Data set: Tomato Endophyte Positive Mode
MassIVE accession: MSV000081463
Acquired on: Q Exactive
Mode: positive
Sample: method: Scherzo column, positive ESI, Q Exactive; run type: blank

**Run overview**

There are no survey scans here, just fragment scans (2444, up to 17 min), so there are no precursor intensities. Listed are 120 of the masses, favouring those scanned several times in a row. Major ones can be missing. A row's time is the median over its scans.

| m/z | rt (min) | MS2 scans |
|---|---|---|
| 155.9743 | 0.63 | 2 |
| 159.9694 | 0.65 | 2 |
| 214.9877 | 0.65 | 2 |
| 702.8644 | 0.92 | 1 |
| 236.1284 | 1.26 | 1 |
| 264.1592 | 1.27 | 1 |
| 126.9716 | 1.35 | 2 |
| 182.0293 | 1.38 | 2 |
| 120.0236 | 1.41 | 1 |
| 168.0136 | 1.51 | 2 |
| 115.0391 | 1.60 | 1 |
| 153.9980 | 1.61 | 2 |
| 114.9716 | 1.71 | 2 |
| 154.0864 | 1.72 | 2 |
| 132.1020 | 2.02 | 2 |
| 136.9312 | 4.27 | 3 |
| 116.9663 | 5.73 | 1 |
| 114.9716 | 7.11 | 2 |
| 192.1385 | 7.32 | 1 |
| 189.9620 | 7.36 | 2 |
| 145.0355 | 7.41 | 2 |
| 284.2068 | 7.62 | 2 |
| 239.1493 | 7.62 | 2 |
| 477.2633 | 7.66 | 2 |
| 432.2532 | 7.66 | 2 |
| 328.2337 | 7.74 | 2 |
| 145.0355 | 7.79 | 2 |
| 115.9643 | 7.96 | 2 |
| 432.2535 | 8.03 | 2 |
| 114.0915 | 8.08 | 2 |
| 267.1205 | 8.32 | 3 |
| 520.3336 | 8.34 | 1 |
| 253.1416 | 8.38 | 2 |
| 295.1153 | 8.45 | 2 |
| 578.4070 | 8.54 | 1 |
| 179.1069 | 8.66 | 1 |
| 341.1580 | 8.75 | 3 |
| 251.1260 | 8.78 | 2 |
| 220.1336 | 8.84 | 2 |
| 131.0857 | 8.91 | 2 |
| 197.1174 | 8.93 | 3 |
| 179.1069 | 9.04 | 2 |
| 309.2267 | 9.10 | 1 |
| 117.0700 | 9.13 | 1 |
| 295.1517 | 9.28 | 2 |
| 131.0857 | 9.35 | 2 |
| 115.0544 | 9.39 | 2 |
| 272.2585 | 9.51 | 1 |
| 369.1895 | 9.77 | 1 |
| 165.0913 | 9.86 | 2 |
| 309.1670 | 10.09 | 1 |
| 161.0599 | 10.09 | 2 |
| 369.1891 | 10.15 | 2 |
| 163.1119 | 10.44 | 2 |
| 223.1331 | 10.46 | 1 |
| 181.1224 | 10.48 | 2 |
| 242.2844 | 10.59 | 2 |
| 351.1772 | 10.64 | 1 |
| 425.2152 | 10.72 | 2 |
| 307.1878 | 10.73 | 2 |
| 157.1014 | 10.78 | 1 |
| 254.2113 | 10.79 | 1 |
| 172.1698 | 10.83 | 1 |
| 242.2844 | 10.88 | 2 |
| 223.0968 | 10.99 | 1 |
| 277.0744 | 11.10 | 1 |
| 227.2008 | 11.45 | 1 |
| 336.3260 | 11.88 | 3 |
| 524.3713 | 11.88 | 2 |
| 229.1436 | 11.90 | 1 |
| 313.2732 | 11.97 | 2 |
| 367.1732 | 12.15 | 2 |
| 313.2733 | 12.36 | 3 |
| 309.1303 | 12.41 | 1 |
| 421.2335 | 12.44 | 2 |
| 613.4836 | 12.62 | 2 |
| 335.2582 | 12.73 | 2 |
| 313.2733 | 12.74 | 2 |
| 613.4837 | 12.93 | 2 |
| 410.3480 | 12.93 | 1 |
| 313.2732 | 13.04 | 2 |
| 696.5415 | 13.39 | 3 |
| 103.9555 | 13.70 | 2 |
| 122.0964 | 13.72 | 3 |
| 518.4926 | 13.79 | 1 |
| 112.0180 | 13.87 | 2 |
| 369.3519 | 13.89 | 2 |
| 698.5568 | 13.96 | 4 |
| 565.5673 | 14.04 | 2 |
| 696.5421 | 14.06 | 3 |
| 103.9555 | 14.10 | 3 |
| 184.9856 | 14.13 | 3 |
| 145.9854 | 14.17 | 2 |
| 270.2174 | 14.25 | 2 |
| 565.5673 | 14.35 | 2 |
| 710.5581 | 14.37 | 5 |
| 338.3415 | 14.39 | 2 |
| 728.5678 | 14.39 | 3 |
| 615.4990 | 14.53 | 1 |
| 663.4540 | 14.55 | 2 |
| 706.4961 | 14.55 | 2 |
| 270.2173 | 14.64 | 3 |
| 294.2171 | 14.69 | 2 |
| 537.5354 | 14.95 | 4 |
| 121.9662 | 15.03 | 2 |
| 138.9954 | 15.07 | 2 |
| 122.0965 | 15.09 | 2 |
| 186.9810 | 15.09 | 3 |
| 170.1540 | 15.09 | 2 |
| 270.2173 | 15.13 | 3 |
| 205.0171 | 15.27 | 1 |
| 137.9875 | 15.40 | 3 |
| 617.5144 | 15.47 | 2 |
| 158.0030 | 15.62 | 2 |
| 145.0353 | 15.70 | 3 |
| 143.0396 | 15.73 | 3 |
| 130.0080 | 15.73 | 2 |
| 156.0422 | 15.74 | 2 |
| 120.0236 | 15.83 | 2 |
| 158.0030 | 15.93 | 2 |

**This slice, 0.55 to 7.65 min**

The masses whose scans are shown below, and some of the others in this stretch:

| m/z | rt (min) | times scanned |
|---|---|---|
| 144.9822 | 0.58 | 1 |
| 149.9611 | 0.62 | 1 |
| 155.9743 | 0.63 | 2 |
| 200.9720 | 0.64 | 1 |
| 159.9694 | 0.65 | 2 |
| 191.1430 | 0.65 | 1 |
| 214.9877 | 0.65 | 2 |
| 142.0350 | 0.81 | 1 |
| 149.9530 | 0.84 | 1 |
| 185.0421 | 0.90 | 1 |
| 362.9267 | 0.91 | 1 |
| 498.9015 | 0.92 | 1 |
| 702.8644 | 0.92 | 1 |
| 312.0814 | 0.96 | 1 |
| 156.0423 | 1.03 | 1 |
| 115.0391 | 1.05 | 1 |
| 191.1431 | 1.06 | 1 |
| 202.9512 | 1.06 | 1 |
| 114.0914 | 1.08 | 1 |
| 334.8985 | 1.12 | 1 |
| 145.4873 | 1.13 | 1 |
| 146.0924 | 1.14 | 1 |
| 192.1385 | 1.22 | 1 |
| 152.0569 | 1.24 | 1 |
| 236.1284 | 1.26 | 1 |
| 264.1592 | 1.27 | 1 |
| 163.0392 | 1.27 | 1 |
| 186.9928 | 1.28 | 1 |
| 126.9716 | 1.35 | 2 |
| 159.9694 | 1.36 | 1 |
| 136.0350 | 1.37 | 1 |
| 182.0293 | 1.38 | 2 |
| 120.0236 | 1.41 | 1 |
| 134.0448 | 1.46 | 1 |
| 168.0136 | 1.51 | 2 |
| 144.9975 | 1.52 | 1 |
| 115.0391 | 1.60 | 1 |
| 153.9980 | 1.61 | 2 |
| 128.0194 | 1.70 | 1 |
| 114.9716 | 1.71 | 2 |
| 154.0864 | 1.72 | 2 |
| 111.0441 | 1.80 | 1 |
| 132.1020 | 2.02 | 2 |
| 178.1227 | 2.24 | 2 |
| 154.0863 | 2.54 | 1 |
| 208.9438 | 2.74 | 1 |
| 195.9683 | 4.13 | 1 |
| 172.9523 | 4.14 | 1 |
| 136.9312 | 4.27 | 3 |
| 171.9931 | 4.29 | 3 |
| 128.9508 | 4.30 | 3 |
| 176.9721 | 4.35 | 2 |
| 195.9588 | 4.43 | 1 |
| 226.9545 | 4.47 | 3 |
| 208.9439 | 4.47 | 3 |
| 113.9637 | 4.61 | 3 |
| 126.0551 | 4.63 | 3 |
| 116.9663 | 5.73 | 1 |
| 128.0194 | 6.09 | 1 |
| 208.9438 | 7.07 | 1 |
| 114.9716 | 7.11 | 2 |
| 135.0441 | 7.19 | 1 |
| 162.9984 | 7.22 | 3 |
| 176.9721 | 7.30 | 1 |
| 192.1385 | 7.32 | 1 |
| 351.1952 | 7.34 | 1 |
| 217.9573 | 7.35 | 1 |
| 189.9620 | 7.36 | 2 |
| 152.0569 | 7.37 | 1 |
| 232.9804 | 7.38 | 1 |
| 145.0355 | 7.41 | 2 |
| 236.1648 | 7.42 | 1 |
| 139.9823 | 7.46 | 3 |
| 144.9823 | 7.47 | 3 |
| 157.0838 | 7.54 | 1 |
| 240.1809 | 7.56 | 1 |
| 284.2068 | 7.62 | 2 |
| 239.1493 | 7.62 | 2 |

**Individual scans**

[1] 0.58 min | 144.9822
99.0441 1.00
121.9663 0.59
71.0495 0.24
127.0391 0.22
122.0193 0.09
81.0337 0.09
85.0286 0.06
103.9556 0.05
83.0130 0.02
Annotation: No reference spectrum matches. No formula scored well.

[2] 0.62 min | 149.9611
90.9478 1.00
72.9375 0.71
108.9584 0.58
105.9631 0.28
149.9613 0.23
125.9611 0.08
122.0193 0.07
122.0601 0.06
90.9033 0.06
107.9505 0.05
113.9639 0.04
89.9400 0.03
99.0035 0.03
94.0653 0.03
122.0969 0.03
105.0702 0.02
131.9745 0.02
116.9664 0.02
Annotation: Likely inorganic or metal-containing ion.

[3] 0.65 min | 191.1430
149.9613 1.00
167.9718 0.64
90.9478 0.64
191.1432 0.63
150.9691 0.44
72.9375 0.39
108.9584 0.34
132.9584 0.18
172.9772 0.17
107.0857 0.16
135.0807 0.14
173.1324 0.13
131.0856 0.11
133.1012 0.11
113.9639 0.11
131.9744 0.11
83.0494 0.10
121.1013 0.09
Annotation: Best ion formula, uncertain: C13H19O+. Much of the strong signal is not assigned to this ion.

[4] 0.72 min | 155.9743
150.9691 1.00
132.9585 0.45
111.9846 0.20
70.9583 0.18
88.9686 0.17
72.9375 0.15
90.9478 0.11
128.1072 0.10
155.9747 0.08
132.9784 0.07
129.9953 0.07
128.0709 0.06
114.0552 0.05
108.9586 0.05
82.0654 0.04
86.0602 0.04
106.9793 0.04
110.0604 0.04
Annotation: Likely inorganic or metal-containing ion.

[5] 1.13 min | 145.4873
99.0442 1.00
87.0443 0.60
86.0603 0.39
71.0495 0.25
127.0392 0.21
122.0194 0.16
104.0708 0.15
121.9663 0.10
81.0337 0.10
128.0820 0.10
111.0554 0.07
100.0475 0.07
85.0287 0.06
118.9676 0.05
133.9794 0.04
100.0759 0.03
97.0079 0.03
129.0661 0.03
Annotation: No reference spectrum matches. No formula scored well.

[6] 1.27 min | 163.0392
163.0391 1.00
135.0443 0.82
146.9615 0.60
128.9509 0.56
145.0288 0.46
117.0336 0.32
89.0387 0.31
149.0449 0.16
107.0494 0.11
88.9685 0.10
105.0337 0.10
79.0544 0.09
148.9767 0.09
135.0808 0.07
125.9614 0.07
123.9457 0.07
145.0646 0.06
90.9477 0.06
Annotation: C9H7O3+; most likely C9H6O3 as [M+H]+. No structure assigned.
Fragment ions: 79.0544 C6H7+ (C3O3 lost); 89.0387 C7H5+ (C2H2O3 lost); 105.0337 C7H5O+ (C2H2O2 lost); 107.0494 C7H7O+ (C2O2 lost); 117.0336 C8H5O+ (CH2O2 lost); 135.0443 C8H7O2+ (CO lost); 145.0288 C9H5O2+ (H2O lost); 163.0391 C9H7O3+ (precursor)
Candidates, with the chance of each: Caffeic acid, O=C(O)C=Cc1ccc(O)c(O)c1 as [M+H-H2O]+: 10%; 2-hydroxycyclohepta[b]furan-8-one, O=c1ccccc2cc(O)oc12 as [M+H]+: 10%; 5,6-dihydroxyinden-1-one, O=C1C=Cc2cc(O)c(O)cc21 as [M+H]+: 7%; other: 73%

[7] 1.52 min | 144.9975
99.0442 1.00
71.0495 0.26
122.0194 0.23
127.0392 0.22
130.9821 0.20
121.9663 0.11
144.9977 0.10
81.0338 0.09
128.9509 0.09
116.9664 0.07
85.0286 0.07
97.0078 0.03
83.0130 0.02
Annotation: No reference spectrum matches. No formula scored well. Low-mass fragments fit 85.0286 C4H5O2+, 81.0338 C5H5O+.

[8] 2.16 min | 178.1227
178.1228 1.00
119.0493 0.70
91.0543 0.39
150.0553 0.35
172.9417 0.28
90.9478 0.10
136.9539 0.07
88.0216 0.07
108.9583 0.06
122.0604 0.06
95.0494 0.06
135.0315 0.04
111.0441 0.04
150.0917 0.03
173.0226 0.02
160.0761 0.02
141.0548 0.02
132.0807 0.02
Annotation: Ion formula C11H16NO+; adduct and structure open. A better scan would help confirm this.
Fragment ions: 91.0543 C7H7+ (C4H9NO lost); 95.0494 C6H7O+ (C5H9N lost); 119.0493 C8H7O+ (C3H9N lost); 122.0604 C7H8NO+ (C4H8 lost); 150.0917 C9H12NO+ (C2H4 lost); 178.1228 C11H16NO+ (precursor)
Candidates for C11H16NO [M]+, with the chance of each: [(E)-2-(4-hydroxyphenyl)ethenyl]-trimethylazanium, C[N+](C)(C)C=Cc1ccc(O)cc1: 11%; trimethyl(phenacyl)azanium, C[N+](C)(C)CC(=O)c1ccccc1: 9%; trimethyl-(4-methylbenzoyl)azanium, Cc1ccc(C(=O)[N+](C)(C)C)cc1: 5%; (2-formylphenyl)methyl-trimethylazanium, C[N+](C)(C)Cc1ccccc1C=O: 5%; other: 70%

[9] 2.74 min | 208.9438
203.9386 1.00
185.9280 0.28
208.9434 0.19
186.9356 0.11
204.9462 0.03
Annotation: Likely inorganic or metal-containing ion.

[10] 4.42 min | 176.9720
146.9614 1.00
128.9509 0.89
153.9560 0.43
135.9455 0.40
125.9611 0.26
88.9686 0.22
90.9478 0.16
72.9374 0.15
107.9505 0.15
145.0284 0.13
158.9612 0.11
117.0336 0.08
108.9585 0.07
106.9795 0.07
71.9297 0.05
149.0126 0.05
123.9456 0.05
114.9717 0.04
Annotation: Likely inorganic or metal-containing ion.

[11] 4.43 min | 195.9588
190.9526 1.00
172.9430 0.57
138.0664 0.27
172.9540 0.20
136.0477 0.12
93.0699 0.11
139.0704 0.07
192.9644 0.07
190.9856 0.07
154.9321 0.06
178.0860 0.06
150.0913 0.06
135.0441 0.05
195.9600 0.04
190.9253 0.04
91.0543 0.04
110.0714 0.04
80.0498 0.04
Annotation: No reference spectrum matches. No formula scored well.

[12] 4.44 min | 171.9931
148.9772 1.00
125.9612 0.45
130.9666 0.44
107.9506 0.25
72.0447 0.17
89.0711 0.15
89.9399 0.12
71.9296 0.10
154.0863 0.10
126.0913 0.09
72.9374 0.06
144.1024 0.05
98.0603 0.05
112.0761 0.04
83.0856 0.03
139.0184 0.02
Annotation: Probably not a sample metabolite as such: iron adduct ion, FeC4H8N2O2+.

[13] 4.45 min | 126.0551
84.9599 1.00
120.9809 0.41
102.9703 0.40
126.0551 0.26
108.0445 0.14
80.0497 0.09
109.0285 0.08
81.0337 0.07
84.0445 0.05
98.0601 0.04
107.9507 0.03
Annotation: C6H8NO2+; most likely C6H7NO2 as [M+H]+. No structure assigned. Much of the strong signal is not assigned to this ion.

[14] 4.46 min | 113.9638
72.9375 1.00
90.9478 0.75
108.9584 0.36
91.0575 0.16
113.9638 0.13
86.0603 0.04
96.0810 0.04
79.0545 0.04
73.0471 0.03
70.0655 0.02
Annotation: Probably not a sample metabolite as such: iron adduct ion, FeC2H4NO+.

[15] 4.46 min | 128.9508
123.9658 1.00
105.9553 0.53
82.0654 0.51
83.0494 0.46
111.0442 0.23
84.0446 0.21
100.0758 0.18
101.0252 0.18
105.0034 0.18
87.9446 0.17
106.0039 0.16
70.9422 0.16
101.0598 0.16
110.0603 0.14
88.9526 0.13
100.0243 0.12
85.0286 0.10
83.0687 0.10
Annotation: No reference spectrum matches. No formula scored well.

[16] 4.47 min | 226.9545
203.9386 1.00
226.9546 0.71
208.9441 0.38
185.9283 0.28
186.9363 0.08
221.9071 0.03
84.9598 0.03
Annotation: Likely salt cluster ion.

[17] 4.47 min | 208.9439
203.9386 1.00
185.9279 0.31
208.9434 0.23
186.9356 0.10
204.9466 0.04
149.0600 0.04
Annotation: Likely inorganic or metal-containing ion.

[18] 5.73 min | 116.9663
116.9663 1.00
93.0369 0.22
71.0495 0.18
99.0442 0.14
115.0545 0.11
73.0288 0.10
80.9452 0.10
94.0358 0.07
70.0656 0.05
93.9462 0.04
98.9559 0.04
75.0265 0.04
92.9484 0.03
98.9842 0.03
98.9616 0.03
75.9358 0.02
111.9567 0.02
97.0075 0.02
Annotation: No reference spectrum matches. No formula scored well. Mass differences fit H2O to 98.9559, 2 H2O to 80.9452.

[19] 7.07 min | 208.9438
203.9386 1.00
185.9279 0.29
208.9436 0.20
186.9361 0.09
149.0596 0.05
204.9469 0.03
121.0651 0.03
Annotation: Likely inorganic or metal-containing ion.

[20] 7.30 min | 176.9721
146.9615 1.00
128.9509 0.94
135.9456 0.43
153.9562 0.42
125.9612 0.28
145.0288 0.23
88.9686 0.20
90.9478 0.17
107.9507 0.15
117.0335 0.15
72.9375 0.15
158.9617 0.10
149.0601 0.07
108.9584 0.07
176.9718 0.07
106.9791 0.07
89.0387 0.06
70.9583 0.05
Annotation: Probably not a sample metabolite as such: iron adduct ion, FeC4H6N2ONa+.

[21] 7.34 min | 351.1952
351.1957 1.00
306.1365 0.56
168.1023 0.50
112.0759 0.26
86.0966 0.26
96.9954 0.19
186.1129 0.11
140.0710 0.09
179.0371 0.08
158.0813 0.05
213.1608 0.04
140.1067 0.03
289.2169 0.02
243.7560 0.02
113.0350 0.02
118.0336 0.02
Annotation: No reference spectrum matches. Candidate ion formulas, none certain: C15H31N2O5S+, score 0.22. Mass differences fit C2H7N to 306.1365. Low-mass fragments fit 158.0813 C7H12NO3+, 140.1067 C8H14NO+, 140.0710 C7H10NO2+, 112.0759 C6H10NO+, 86.0966 C5H12N+. Often a marker: 86.0966 (leucine or isoleucine immonium); isomers are possible.

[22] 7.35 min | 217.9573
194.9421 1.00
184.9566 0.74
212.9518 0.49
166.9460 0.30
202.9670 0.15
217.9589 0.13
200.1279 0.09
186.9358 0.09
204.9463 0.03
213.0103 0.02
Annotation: Likely inorganic or metal-containing ion.

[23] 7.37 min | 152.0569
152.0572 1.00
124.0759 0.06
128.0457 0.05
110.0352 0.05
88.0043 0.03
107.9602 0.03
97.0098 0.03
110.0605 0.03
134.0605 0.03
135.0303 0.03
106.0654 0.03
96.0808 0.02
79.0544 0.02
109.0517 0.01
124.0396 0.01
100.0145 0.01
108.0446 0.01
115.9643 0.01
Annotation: Ion formula C5H6N5O+; adduct and structure open.

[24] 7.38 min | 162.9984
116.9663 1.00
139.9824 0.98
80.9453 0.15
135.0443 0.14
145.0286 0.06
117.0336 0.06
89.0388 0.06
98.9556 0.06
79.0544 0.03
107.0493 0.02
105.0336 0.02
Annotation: Likely inorganic or metal-containing ion.

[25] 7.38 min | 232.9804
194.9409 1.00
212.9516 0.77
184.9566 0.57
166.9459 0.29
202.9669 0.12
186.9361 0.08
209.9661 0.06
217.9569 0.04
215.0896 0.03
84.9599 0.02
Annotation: Likely inorganic or metal-containing ion.

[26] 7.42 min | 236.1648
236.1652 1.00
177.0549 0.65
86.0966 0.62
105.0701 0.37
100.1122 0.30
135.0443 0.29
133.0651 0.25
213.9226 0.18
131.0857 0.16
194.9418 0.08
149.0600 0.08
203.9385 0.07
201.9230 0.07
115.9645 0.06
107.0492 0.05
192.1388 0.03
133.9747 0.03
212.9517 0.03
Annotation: Best ion formula, uncertain: C14H22NO2+.
Fragment ions: 86.0966 C5H12N+; 100.1122 C6H14N+; 105.0701 C8H9+; 107.0492 C7H7O+; 131.0857 C10H11+; 133.0651 C9H9O+; 135.0443 C8H7O2+; 149.0600 C9H9O2+ (C5H13N lost); 192.1388 C12H18NO+ (C2H4O lost); 236.1652 C14H22NO2+ (precursor)
Candidates for C14H22NO2 [M]+, with the chance of each: (4-carboxyphenyl)methyl-triethylazanium, CC[N+](CC)(CC)Cc1ccc(C(=O)O)cc1: 10%; [carboxy(phenyl)methyl]-triethylazanium, CC[N+](CC)(CC)C(C(=O)O)c1ccccc1: 7%; other: 83%

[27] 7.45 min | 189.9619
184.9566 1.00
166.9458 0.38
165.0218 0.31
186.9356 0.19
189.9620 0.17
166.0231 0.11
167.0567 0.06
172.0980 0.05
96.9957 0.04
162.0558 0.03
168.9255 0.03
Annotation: Likely inorganic or metal-containing ion.

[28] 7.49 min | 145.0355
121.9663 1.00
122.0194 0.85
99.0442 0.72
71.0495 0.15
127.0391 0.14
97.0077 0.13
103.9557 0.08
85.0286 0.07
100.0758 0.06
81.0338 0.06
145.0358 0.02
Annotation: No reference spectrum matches. No formula scored well. Low-mass fragments fit 99.0442 C5H7O2+, 85.0286 C4H5O2+, 71.0495 C4H7O+.

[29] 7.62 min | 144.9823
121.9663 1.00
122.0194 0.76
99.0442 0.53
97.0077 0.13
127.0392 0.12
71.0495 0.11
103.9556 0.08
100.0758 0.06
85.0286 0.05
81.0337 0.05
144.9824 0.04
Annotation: Likely inorganic or metal-containing ion. A better scan would help confirm this.

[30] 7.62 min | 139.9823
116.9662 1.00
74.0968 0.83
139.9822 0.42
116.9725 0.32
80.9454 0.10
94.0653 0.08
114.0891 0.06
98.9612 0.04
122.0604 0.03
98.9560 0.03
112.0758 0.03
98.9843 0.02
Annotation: Likely inorganic or metal-containing ion. A better scan would help confirm this.

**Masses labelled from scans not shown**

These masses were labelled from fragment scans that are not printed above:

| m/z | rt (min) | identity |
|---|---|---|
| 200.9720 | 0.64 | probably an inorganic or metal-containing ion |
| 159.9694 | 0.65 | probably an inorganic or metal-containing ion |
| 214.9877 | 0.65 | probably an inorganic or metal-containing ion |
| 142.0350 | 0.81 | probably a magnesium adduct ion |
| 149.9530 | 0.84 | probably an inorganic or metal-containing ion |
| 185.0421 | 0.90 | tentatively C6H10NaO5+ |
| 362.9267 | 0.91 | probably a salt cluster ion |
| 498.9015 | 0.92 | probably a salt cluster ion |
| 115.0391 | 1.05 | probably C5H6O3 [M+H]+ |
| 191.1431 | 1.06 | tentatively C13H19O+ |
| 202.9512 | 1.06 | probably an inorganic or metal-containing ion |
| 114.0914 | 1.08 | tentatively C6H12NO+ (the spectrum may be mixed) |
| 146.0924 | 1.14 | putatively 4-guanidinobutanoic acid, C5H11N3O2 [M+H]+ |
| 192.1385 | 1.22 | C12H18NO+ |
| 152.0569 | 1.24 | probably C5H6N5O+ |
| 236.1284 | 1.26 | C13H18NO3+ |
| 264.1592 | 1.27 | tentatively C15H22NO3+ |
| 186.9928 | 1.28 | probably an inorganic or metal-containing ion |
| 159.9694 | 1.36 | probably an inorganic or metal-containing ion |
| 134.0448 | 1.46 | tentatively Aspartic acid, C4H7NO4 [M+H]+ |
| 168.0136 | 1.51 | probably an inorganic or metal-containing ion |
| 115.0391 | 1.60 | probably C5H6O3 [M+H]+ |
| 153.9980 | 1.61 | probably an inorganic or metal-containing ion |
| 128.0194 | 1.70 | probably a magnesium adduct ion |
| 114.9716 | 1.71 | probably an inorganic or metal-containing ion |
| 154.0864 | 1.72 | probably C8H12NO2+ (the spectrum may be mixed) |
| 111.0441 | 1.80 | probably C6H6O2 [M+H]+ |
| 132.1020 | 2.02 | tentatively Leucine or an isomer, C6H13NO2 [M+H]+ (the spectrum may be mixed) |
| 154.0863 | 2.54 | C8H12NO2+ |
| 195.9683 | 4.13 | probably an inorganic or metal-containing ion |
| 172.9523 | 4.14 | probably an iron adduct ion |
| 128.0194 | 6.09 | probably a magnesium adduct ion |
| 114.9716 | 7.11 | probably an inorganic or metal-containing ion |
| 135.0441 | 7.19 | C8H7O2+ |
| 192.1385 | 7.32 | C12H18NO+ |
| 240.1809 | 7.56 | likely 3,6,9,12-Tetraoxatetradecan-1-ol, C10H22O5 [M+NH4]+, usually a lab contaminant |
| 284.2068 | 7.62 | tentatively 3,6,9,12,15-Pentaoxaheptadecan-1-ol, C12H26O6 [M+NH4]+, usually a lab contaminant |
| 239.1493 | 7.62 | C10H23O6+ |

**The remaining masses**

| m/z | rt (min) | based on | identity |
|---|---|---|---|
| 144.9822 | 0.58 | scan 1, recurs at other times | unknown (perhaps background, or a peak's tail) |
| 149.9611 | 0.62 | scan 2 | probably an inorganic or metal-containing ion |
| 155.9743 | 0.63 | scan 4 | probably an inorganic or metal-containing ion |
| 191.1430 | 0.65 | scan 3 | tentatively C13H19O+ (the spectrum may be mixed) |
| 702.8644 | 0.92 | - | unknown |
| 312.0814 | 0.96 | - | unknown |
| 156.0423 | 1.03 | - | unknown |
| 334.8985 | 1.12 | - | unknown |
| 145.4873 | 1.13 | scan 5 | unknown |
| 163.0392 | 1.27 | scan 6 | probably C9H6O3 [M+H]+ |
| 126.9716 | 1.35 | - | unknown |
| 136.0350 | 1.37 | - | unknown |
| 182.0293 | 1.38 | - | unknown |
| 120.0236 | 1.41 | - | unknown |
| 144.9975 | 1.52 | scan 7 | unknown |
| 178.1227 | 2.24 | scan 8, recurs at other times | probably C11H16NO+ (perhaps background, or a peak's tail) |
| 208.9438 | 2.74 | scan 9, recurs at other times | probably an inorganic or metal-containing ion (perhaps background, or a peak's tail) |
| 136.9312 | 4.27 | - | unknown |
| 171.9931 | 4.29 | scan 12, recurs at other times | probably an iron adduct ion (perhaps background, or a peak's tail) |
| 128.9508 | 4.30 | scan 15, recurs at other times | unknown (perhaps background, or a peak's tail) |
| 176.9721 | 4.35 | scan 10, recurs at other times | probably an inorganic or metal-containing ion (perhaps background, or a peak's tail) |
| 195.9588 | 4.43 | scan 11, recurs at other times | unknown (perhaps background, or a peak's tail) |
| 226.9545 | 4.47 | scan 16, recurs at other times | probably a salt cluster ion (perhaps background, or a peak's tail) |
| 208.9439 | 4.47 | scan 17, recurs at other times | probably an inorganic or metal-containing ion (perhaps background, or a peak's tail) |
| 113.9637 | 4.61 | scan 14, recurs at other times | probably an iron adduct ion (perhaps background, or a peak's tail) |
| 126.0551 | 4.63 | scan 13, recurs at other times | probably C6H7NO2 [M+H]+ (the spectrum may be mixed) (perhaps background, or a peak's tail) |
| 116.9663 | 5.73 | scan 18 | unknown |
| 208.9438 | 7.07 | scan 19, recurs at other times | probably an inorganic or metal-containing ion (perhaps background, or a peak's tail) |
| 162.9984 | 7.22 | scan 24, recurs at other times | probably an inorganic or metal-containing ion (perhaps background, or a peak's tail) |
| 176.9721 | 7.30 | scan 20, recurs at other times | probably an iron adduct ion (perhaps background, or a peak's tail) |
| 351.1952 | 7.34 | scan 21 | unknown |
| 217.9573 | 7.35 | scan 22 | probably an inorganic or metal-containing ion |
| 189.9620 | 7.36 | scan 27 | probably an inorganic or metal-containing ion |
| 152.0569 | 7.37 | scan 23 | probably C5H6N5O+ |
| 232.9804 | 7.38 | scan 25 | probably an inorganic or metal-containing ion |
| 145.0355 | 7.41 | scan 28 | unknown |
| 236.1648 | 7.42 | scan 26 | tentatively C14H22NO2+ |
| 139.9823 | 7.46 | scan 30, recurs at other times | probably an inorganic or metal-containing ion (perhaps background, or a peak's tail) |
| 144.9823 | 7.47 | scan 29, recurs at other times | probably an inorganic or metal-containing ion (perhaps background, or a peak's tail) |
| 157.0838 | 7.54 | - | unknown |